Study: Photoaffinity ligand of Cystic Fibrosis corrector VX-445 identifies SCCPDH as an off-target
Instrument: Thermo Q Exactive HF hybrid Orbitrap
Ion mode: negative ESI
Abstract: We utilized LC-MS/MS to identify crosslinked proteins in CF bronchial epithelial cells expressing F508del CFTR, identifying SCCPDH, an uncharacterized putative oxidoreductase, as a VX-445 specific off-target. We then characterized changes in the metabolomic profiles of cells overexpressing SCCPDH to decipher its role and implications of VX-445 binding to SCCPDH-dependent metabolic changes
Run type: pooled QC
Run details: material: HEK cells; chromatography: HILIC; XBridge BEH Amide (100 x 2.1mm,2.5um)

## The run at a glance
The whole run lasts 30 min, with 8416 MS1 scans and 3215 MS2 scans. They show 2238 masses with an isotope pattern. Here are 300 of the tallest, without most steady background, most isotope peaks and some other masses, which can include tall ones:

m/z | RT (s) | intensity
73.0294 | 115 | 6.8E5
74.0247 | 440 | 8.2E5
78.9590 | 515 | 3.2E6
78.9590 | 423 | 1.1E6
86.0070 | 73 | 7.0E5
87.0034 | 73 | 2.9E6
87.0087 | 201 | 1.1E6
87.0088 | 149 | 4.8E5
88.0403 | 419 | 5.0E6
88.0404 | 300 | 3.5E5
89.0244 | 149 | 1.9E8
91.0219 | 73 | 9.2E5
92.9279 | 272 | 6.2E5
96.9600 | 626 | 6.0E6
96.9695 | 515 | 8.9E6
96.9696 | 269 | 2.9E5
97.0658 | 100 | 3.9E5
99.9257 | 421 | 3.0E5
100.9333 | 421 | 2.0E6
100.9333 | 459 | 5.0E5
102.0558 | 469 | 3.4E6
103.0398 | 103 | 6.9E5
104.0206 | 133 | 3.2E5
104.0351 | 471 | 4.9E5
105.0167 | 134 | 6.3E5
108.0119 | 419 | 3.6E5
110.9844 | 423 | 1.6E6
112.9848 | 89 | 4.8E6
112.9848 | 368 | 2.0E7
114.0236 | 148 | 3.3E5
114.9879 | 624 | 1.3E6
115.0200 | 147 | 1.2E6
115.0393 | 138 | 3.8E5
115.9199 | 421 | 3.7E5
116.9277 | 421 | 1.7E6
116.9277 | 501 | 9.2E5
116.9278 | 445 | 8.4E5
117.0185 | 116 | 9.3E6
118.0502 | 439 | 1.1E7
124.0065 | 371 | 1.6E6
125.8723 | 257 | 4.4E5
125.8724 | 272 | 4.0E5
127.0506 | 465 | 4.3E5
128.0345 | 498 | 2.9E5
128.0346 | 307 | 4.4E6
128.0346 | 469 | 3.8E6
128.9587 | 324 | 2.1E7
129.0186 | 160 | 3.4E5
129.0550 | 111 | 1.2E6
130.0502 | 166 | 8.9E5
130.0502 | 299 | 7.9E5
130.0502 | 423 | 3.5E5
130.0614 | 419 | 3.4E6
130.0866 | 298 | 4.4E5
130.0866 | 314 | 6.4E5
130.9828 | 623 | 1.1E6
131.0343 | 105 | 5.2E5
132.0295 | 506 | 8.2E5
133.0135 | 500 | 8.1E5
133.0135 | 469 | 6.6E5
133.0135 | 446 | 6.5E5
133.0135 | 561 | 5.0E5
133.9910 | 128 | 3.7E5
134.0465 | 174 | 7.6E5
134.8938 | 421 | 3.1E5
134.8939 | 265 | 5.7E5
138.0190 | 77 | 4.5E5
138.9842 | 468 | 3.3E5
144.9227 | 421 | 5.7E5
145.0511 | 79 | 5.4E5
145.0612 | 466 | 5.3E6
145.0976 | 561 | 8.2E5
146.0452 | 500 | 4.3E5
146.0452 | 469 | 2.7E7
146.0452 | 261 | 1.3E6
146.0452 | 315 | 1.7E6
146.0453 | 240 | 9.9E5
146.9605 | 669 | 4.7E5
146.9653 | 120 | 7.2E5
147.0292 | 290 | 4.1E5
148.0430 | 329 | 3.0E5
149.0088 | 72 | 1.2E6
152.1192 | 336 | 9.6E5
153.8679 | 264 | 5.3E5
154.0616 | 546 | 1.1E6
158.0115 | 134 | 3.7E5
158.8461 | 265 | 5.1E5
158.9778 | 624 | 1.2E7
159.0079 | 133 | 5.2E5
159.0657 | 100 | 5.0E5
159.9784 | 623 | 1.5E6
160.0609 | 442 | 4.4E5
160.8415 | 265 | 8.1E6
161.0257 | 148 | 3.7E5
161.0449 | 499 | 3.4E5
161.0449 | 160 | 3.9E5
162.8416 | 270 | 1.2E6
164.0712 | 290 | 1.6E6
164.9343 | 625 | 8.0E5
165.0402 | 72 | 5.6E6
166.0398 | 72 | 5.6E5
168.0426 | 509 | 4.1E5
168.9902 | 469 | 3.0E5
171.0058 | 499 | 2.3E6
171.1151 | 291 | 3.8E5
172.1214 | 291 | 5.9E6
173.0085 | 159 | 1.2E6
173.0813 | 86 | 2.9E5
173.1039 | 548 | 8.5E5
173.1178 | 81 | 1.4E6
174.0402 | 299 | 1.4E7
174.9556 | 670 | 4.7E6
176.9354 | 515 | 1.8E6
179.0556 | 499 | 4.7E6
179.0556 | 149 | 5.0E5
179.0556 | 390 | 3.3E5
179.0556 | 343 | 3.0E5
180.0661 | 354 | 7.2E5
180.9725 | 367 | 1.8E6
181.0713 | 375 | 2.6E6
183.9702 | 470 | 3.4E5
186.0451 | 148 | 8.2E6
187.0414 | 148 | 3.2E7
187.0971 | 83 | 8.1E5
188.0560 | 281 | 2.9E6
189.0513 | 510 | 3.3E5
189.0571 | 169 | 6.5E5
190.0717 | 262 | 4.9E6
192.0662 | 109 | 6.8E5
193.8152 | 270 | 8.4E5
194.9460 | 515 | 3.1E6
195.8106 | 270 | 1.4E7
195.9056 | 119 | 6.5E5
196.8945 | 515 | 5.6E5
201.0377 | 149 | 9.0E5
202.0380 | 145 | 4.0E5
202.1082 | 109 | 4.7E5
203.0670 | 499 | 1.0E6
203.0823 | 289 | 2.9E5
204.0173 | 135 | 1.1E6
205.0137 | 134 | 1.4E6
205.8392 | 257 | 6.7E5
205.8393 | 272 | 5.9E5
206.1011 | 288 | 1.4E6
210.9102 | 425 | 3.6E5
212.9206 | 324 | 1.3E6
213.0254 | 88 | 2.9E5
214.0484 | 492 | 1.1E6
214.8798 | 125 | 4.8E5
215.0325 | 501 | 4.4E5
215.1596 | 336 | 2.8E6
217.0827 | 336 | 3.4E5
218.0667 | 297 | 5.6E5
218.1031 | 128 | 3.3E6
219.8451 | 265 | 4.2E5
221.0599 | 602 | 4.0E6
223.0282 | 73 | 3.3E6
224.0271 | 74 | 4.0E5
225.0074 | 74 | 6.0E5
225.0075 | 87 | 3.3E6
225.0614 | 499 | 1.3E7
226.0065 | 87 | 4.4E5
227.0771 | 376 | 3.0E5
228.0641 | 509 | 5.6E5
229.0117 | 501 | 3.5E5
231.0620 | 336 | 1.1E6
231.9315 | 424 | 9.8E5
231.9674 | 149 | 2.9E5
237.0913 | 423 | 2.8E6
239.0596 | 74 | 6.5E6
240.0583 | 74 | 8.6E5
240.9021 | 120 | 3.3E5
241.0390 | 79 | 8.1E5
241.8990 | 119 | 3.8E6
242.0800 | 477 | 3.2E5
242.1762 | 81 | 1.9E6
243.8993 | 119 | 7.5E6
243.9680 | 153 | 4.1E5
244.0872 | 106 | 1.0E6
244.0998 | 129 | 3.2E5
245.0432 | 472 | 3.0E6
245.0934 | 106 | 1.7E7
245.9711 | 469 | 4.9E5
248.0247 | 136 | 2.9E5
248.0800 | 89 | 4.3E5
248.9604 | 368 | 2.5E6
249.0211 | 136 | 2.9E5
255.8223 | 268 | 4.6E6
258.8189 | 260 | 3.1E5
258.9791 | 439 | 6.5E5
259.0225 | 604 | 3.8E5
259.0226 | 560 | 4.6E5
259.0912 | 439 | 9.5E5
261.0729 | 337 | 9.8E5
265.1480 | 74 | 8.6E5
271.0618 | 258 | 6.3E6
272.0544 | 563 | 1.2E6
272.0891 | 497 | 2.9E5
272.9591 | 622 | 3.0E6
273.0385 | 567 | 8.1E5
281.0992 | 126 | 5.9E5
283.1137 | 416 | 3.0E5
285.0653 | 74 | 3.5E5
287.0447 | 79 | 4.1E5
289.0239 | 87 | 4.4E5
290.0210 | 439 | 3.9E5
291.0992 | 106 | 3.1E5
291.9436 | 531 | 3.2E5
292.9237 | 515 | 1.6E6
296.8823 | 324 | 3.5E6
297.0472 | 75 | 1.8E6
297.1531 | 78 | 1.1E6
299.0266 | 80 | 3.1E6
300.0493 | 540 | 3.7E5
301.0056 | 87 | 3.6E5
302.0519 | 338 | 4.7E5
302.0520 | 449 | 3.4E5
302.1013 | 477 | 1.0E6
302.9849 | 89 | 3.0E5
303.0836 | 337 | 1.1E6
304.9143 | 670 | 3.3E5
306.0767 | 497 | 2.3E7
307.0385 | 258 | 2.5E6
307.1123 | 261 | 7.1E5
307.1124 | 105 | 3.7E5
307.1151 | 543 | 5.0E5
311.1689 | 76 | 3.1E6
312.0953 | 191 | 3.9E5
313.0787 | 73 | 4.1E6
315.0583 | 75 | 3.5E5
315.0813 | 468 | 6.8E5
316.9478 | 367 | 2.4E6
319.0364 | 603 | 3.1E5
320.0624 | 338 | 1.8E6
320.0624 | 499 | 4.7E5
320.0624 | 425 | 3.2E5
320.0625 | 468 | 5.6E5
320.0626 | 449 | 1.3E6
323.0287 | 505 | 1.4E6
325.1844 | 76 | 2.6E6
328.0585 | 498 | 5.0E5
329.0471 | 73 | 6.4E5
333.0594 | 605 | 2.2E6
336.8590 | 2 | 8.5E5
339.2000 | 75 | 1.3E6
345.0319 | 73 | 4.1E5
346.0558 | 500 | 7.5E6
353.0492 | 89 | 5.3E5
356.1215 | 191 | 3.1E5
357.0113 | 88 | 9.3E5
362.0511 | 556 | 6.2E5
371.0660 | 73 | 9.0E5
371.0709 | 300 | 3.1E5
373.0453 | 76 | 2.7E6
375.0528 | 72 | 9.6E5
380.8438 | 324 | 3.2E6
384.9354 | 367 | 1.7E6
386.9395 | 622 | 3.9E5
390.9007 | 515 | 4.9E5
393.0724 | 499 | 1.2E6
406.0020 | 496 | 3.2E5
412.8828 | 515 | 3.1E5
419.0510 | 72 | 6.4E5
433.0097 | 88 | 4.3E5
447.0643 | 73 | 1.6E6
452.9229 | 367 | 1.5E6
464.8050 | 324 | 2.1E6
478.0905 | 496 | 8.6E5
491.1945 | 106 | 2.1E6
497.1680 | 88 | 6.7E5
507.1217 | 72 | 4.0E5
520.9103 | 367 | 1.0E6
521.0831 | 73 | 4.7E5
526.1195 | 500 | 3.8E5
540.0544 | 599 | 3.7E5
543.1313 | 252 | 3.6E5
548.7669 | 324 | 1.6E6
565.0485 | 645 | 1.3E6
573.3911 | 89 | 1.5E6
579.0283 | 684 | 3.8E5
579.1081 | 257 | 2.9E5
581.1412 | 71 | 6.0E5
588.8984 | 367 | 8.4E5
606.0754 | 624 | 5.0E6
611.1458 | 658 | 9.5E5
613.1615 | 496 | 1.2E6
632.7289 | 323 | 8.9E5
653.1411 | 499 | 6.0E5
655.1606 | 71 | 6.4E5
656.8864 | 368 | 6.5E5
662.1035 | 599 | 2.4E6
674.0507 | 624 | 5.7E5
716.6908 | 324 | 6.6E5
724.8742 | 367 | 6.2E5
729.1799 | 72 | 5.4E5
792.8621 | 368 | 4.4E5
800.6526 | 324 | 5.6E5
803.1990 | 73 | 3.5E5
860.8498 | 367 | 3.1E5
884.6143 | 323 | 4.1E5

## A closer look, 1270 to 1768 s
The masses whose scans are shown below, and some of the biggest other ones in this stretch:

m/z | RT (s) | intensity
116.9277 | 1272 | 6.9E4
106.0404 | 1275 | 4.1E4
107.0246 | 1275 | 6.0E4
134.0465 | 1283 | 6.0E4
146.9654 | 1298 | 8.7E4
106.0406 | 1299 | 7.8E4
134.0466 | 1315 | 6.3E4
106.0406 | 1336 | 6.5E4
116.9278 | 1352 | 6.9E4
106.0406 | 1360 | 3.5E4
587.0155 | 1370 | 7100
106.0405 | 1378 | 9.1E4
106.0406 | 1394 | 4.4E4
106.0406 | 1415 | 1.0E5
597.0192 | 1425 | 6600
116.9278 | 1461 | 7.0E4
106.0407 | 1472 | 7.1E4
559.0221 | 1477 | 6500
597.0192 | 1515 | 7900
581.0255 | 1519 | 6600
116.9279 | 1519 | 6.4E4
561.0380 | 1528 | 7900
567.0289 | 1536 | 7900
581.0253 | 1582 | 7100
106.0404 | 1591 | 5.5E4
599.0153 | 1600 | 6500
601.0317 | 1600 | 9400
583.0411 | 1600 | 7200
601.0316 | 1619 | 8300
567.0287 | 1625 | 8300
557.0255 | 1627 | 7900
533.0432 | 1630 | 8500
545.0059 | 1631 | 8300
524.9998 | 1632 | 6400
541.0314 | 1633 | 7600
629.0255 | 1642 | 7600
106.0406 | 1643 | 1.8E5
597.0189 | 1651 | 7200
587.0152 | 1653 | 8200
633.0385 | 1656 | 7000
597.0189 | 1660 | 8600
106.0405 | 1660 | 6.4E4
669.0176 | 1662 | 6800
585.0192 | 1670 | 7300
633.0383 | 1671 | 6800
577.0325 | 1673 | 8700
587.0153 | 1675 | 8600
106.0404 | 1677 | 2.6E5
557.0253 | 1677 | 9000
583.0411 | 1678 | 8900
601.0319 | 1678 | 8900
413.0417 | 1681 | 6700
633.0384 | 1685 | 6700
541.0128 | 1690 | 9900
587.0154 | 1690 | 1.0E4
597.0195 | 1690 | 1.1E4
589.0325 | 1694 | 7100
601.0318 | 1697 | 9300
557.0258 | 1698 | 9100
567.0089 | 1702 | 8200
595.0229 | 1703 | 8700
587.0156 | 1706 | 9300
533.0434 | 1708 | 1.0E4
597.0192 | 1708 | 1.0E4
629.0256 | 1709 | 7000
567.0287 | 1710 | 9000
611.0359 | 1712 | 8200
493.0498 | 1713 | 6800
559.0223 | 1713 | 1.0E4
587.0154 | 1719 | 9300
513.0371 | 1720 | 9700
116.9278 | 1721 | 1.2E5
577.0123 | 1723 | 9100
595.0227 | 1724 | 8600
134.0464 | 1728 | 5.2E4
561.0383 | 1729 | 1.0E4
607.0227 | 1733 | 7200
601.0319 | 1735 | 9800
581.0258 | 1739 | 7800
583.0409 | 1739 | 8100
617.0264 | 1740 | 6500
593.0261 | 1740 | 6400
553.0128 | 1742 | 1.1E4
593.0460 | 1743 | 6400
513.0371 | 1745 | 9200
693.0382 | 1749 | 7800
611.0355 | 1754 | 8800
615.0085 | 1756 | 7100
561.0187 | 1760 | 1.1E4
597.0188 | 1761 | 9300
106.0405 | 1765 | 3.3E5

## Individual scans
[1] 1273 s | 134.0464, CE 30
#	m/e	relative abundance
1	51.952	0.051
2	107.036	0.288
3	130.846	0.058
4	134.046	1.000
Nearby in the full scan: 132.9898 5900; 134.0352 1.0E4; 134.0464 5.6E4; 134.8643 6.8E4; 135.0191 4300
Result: [M-H]- of C5H5N5; a weak lead is Adenine, Nc1nc[nH]c2ncnc1-2 or something close to it.
Peak assignments: 134.046 = C5H4N5- precursor; 107.036 = C4H3N4- loss of HCN
Possible structures for C5H5N5 [M-H]- (probability): 0.48 Adenine, Nc1nc[nH]c2ncnc1-2; 0.52 something else

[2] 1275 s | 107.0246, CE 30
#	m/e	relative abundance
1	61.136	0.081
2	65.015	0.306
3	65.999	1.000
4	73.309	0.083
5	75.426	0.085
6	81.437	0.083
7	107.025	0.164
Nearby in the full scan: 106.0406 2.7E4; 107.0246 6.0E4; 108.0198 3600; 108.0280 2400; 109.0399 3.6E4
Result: Ion C5H3N2O-, likely [M-H]- of C5H4N2O; structure open.
Peak assignments: 107.025 = C5H3N2O- precursor; 65.999 = C3NO- loss of C2H3N; 65.015 = C3HN2- loss of C2H2O
Possible structures for C5H4N2O [M-H]- (probability): 0.29 3-oxopentanedinitrile, N#CCC(=O)CC#N; 0.71 something else

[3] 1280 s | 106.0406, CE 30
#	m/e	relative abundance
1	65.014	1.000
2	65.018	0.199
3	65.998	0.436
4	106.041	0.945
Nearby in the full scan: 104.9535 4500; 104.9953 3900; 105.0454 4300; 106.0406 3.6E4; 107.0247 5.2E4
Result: Ion C5H4N3-, likely [M-H]- of C5H5N3; structure open.
Peak assignments: 106.041 = C5H4N3- precursor; 65.014 = C3HN2- loss of C2H3N

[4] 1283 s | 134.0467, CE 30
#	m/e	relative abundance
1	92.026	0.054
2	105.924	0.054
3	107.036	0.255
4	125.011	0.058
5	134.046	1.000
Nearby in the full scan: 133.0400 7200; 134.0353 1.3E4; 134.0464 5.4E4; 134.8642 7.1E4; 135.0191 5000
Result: [M-H]- of C5H5N5; a weak lead is Adenine, Nc1nc[nH]c2ncnc1-2 or something close to it.
Peak assignments: 134.046 = C5H4N5- precursor; 107.036 = C4H3N4- loss of HCN; 92.026 = C4H2N3- loss of CH2N2
Possible structures for C5H5N5 [M-H]- (probability): 0.16 Adenine, Nc1nc[nH]c2ncnc1-2; 0.05 1H-Pyrazolo[3,4-d]pyrimidin-4-amine, Nc1ncnc2[nH]ncc12; 0.79 something else

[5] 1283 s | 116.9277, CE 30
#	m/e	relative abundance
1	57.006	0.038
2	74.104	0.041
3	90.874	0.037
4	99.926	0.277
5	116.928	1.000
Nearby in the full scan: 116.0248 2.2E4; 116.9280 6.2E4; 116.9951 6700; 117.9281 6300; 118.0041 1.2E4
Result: Reads as inorganic or metal-containing ion.

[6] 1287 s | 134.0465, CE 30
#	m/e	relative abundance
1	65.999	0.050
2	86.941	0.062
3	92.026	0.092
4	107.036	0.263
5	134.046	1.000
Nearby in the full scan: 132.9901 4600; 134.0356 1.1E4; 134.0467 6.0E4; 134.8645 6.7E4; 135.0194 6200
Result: Ion C5H4N5-, likely [M-H]- of C5H5N5; structure open. A better scan would help confirm this.
Peak assignments: 134.046 = C5H4N5- precursor; 107.036 = C4H3N4- loss of HCN; 92.026 = C4H2N3- loss of CH2N2
Possible structures for C5H5N5 [M-H]- (probability): 0.29 Adenine, Nc1nc[nH]c2ncnc1-2; 0.04 1H-Pyrazolo[3,4-d]pyrimidin-4-amine, Nc1ncnc2[nH]ncc12; 0.67 something else

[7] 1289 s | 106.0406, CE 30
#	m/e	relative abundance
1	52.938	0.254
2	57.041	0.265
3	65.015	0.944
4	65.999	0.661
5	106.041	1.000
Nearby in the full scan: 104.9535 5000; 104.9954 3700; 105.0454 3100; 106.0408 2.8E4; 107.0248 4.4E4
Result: The ion is C5H4N3-. A better scan would help confirm this.

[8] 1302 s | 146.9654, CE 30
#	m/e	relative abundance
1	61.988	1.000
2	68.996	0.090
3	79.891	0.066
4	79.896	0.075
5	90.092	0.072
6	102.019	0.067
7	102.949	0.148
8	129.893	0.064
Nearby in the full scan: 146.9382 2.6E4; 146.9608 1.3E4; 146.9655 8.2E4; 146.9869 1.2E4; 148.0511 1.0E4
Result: No formula scored well. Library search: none.

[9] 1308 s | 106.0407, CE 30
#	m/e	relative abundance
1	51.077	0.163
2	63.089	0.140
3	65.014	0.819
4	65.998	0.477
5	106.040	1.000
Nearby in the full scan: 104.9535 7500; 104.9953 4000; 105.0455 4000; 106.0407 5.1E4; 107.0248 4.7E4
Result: Ion formula probably C5H4N3-.
Peak assignments: 106.040 = C5H4N3- precursor; 65.014 = C3HN2- loss of C2H3N

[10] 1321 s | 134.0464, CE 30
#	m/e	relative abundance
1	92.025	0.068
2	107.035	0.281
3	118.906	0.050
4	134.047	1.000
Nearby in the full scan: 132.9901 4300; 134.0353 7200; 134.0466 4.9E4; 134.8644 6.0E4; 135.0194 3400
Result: [M-H]- of C5H5N5; a weak lead is Adenine, Nc1nc[nH]c2ncnc1-2 or something close to it.
Peak assignments: 134.047 = C5H4N5- precursor; 107.035 = C4H3N4- loss of HCN; 92.025 = C4H2N3- loss of CH2N2
Possible structures for C5H5N5 [M-H]- (probability): 0.48 Adenine, Nc1nc[nH]c2ncnc1-2; 0.14 1H-Pyrazolo[3,4-d]pyrimidin-4-amine, Nc1ncnc2[nH]ncc12; 0.03 1,6-dihydroimidazo[4,5-e][1,2,4]triazepine, C1=NNC=Nc2nc[nH]c21; 0.35 something else

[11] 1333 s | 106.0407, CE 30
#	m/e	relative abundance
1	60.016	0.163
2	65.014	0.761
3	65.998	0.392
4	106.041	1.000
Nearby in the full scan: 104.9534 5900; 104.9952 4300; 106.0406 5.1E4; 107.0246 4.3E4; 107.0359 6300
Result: Ion formula probably C5H4N3-.
Peak assignments: 106.041 = C5H4N3- precursor; 65.014 = C3HN2- loss of C2H3N

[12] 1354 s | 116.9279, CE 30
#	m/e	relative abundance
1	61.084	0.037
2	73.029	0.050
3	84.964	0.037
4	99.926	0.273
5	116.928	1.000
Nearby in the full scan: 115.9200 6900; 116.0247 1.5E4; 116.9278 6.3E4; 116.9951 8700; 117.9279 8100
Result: Reads as inorganic or metal-containing ion.

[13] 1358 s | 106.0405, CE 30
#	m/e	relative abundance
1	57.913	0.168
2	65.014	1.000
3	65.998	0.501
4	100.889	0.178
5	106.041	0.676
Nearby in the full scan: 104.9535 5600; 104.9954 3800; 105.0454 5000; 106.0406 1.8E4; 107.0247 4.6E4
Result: Ion formula probably C5H4N3-.
Peak assignments: 106.041 = C5H4N3- precursor; 65.014 = C3HN2- loss of C2H3N

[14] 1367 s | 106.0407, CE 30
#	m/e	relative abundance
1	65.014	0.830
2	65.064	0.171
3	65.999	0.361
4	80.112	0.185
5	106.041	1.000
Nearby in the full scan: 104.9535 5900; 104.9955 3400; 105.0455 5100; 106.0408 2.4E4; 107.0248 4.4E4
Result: Ion C5H4N3-, likely [M-H]- of C5H5N3; structure open. A better scan would help confirm this.
Peak assignments: 106.041 = C5H4N3- precursor; 65.014 = C3HN2- loss of C2H3N

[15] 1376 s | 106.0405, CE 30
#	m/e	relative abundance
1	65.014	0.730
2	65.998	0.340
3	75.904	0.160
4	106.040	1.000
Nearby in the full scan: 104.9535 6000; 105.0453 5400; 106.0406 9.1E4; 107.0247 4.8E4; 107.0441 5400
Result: Ion C5H4N3-, likely [M-H]- of C5H5N3; structure open.
Peak assignments: 106.040 = C5H4N3- precursor; 65.014 = C3HN2- loss of C2H3N

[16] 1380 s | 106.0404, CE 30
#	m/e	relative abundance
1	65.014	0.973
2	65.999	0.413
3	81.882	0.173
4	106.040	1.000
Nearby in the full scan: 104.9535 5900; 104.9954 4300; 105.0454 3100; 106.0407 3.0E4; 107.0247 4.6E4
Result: Ion C5H4N3-, likely [M-H]- of C5H5N3; structure open.
Peak assignments: 106.040 = C5H4N3- precursor; 65.014 = C3HN2- loss of C2H3N

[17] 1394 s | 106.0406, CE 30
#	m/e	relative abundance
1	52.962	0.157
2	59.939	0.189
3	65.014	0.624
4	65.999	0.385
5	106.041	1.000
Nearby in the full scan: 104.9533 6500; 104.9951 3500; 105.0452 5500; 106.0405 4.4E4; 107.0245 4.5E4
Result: The ion is C5H4N3-. A better scan would help confirm this.

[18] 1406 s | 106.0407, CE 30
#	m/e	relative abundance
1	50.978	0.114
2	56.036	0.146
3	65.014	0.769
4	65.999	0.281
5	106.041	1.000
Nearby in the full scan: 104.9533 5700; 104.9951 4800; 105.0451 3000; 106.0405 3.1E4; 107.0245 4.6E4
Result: Ion C5H4N3-, likely [M-H]- of C5H5N3; structure open.
Peak assignments: 106.041 = C5H4N3- precursor; 65.014 = C3HN2- loss of C2H3N

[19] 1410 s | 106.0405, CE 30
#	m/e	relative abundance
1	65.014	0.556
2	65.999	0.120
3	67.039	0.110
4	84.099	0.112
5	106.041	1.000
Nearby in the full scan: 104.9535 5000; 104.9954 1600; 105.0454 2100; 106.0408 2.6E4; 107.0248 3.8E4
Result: Ion C5H4N3-, likely [M-H]- of C5H5N3; structure open.
Peak assignments: 106.041 = C5H4N3- precursor; 65.014 = C3HN2- loss of C2H3N

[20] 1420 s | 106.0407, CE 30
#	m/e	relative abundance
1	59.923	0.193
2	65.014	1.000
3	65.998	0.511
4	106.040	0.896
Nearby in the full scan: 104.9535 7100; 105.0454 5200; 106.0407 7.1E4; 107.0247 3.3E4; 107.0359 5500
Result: Ion C5H4N3-, likely [M-H]- of C5H5N3; structure open.
Peak assignments: 106.040 = C5H4N3- precursor; 65.014 = C3HN2- loss of C2H3N

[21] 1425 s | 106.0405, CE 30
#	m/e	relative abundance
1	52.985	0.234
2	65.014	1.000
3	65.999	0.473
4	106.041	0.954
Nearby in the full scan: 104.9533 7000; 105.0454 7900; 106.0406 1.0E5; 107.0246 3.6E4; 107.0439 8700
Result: Ion C5H4N3-, likely [M-H]- of C5H5N3; structure open.
Peak assignments: 106.041 = C5H4N3- precursor; 65.014 = C3HN2- loss of C2H3N

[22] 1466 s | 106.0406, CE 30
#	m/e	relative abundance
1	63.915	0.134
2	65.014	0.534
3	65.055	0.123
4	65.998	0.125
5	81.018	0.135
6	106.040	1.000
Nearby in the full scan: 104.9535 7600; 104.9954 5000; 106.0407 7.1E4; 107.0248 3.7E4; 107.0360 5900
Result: Ion formula probably C5H4N3-.
Peak assignments: 106.040 = C5H4N3- precursor; 65.014 = C3HN2- loss of C2H3N

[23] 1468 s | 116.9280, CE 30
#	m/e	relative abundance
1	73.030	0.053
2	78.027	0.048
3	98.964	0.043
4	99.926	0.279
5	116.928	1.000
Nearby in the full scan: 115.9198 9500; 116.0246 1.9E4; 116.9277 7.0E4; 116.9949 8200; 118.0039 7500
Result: Reads as inorganic or metal-containing ion.

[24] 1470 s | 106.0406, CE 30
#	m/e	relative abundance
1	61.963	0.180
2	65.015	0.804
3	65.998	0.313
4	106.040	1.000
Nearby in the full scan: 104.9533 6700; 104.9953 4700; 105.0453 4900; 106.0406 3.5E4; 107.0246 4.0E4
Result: Ion C5H4N3-, likely [M-H]- of C5H5N3; structure open.
Peak assignments: 106.040 = C5H4N3- precursor; 65.015 = C3HN2- loss of C2H3N

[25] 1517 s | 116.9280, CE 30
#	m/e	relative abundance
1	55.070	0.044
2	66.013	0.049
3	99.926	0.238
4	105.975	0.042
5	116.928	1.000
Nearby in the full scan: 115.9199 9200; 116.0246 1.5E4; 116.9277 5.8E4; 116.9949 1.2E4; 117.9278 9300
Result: Reads as inorganic or metal-containing ion.

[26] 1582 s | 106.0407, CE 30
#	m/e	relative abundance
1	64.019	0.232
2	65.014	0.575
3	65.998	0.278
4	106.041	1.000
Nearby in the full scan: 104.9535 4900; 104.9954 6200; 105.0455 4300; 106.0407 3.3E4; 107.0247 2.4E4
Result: Ion C5H4N3-, likely [M-H]- of C5H5N3; structure open.
Peak assignments: 106.041 = C5H4N3- precursor; 65.014 = C3HN2- loss of C2H3N; 64.019 = C4H2N- loss of CH2N2

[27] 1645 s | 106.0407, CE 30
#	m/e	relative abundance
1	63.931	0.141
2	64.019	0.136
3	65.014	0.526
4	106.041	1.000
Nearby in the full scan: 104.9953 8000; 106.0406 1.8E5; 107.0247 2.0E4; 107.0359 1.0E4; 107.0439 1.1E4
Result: Ion C5H4N3-, likely [M-H]- of C5H5N3; structure open.
Peak assignments: 106.041 = C5H4N3- precursor; 65.014 = C3HN2- loss of C2H3N; 64.019 = C4H2N- loss of CH2N2
Possible structures for C5H5N3 [M-H]- (probability): 0.14 5H-imidazo[1,2-b]pyrazole, c1cn2[nH]ccc2n1; 0.03 5-methyl-1H-pyrazole-3-carbonitrile, Cc1cc(C#N)n[nH]1; 0.83 something else

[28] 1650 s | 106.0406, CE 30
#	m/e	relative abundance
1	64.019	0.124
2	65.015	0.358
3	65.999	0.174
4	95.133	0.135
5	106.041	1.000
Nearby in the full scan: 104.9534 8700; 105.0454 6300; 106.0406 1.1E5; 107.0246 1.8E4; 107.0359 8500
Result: Ion C5H4N3-, likely [M-H]- of C5H5N3; structure open.
Peak assignments: 106.041 = C5H4N3- precursor; 65.015 = C3HN2- loss of C2H3N; 64.019 = C4H2N- loss of CH2N2

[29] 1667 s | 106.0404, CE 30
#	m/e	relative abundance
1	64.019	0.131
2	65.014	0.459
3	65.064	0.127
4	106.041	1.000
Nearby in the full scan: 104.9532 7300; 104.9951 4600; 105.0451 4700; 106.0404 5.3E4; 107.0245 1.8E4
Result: Ion C5H4N3-, likely [M-H]- of C5H5N3; structure open.
Peak assignments: 106.041 = C5H4N3- precursor; 65.014 = C3HN2- loss of C2H3N; 64.019 = C4H2N- loss of CH2N2
Possible structures for C5H5N3 [M-H]- (probability): 0.14 5H-imidazo[1,2-b]pyrazole, c1cn2[nH]ccc2n1; 0.86 something else

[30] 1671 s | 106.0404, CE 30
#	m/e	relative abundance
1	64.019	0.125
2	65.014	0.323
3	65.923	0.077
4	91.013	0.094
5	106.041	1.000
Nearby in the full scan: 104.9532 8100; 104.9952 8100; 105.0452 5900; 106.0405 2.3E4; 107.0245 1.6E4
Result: Ion C5H4N3-, likely [M-H]- of C5H5N3; structure open.
Peak assignments: 106.041 = C5H4N3- precursor; 65.014 = C3HN2- loss of C2H3N; 64.019 = C4H2N- loss of CH2N2
Possible structures for C5H5N3 [M-H]- (probability): 0.06 5H-imidazo[1,2-b]pyrazole, c1cn2[nH]ccc2n1; 0.04 5-isocyano-2-methyl-1H-imidazole, [C-]#[N+]c1cnc(C)[nH]1; 0.03 c1cc2[nH]ccn2n1 (in silico); 0.87 something else

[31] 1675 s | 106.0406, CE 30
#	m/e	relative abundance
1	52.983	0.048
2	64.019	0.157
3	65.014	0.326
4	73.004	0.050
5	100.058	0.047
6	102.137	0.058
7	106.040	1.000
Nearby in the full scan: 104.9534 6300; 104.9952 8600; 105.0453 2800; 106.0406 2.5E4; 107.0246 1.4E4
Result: Ion C5H4N3-, likely [M-H]- of C5H5N3; structure open.
Peak assignments: 106.040 = C5H4N3- precursor; 65.014 = C3HN2- loss of C2H3N; 64.019 = C4H2N- loss of CH2N2
Possible structures for C5H5N3 [M-H]- (probability): 0.12 5H-imidazo[1,2-b]pyrazole, c1cn2[nH]ccc2n1; 0.03 5-methyl-1H-pyrazole-3-carbonitrile, Cc1cc(C#N)n[nH]1; 0.85 something else

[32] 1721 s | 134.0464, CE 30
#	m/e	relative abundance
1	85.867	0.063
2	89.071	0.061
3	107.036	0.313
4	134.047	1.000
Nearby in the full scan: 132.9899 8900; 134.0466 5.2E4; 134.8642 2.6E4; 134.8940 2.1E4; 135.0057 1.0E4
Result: Ion C5H4N5-, likely [M-H]- of C5H5N5; structure open.
Peak assignments: 134.047 = C5H4N5- precursor; 107.036 = C4H3N4- loss of HCN
Possible structures for C5H5N5 [M-H]- (probability): 0.48 Adenine, Nc1nc[nH]c2ncnc1-2; 0.03 1H-Pyrazolo[3,4-d]pyrimidin-4-amine, Nc1ncnc2[nH]ncc12; 0.49 something else

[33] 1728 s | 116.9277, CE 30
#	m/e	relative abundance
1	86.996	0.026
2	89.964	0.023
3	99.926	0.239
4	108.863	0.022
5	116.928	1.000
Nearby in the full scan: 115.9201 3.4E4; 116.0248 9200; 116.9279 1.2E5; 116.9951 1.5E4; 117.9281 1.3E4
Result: Reads as inorganic or metal-containing ion.

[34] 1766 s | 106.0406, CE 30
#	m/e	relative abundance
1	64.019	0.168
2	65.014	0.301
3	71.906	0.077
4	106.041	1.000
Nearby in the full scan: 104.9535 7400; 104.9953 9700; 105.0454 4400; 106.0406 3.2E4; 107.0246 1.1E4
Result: Ion C5H4N3-, likely [M-H]- of C5H5N3; structure open.
Peak assignments: 106.041 = C5H4N3- precursor; 65.014 = C3HN2- loss of C2H3N; 64.019 = C4H2N- loss of CH2N2
Possible structures for C5H5N3 [M-H]- (probability): 0.14 5H-imidazo[1,2-b]pyrazole, c1cn2[nH]ccc2n1; 0.03 4-ethynyl-1H-pyrazol-5-amine, C#Cc1cn[nH]c1N; 0.83 something else

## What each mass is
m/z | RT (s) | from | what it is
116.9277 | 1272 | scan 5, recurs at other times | probably an inorganic or metal-containing ion (perhaps background, or a peak's tail)
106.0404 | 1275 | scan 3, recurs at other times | probably C5H5N3 [M-H]- (perhaps background, or a peak's tail)
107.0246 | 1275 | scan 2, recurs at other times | probably C5H4N2O [M-H]- (perhaps background, or a peak's tail)
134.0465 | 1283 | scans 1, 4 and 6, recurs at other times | tentatively Adenine or an isomer, C5H5N5 [M-H]- (perhaps background, or a peak's tail)
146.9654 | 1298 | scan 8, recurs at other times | unassigned (perhaps background, or a peak's tail)
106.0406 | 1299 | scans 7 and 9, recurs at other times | probably C5H4N3- (perhaps background, or a peak's tail)
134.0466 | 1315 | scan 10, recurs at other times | tentatively Adenine or an isomer, C5H5N5 [M-H]- (perhaps background, or a peak's tail)
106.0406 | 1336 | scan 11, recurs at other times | tentatively C5H4N3- (perhaps background, or a peak's tail)
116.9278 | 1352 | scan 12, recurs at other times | probably an inorganic or metal-containing ion (perhaps background, or a peak's tail)
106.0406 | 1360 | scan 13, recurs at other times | tentatively C5H4N3- (perhaps background, or a peak's tail)
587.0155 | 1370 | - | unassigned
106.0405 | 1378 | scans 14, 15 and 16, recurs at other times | probably C5H5N3 [M-H]- (perhaps background, or a peak's tail)
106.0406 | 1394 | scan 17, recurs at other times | probably C5H4N3- (perhaps background, or a peak's tail)
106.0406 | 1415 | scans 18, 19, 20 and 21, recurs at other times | probably C5H5N3 [M-H]- (perhaps background, or a peak's tail)
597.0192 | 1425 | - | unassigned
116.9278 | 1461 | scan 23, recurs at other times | probably an inorganic or metal-containing ion (perhaps background, or a peak's tail)
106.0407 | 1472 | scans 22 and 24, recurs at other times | probably C5H5N3 [M-H]- (perhaps background, or a peak's tail)
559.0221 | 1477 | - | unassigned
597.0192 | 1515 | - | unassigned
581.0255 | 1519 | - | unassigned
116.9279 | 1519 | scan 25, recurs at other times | probably an inorganic or metal-containing ion (perhaps background, or a peak's tail)
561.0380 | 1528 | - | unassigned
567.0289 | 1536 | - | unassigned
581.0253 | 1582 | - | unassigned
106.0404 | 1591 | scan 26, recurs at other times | probably C5H5N3 [M-H]- (perhaps background, or a peak's tail)
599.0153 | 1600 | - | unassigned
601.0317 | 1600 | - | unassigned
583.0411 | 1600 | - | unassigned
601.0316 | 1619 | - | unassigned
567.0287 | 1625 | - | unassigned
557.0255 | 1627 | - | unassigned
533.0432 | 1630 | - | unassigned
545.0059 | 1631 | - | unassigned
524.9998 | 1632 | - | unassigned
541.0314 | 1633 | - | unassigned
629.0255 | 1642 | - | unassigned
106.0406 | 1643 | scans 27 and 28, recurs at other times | probably C5H5N3 [M-H]- (perhaps background, or a peak's tail)
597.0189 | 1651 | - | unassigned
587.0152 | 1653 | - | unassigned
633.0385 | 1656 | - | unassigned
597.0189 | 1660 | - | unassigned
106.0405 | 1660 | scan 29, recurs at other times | probably C5H5N3 [M-H]- (perhaps background, or a peak's tail)
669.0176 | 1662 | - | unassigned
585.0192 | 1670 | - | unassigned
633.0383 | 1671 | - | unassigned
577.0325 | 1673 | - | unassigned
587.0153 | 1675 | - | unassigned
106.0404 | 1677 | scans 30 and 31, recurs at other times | probably C5H5N3 [M-H]- (perhaps background, or a peak's tail)
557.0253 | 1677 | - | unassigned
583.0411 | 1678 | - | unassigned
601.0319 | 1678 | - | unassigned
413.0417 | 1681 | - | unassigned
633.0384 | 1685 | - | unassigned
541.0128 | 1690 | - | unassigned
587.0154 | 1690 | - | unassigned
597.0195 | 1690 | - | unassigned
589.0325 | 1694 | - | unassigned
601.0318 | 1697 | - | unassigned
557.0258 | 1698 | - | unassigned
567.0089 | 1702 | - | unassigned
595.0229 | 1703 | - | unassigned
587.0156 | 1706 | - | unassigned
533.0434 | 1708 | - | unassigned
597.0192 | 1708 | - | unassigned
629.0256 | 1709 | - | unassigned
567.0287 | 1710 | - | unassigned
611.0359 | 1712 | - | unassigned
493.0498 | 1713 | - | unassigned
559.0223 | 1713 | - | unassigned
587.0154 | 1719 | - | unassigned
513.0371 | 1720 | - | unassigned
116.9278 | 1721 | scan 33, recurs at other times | probably an inorganic or metal-containing ion (perhaps background, or a peak's tail)
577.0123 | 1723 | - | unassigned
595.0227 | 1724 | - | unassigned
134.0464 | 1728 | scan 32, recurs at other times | probably C5H5N5 [M-H]- (perhaps background, or a peak's tail)
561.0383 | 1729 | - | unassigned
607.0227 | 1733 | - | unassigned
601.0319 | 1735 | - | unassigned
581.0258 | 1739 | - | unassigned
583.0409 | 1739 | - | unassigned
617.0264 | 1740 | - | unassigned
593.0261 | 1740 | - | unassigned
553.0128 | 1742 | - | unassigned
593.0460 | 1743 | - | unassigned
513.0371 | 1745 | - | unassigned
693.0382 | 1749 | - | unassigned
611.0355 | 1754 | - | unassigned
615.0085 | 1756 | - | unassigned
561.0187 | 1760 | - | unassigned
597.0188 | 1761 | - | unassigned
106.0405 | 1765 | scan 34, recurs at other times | probably C5H5N3 [M-H]- (perhaps background, or a peak's tail)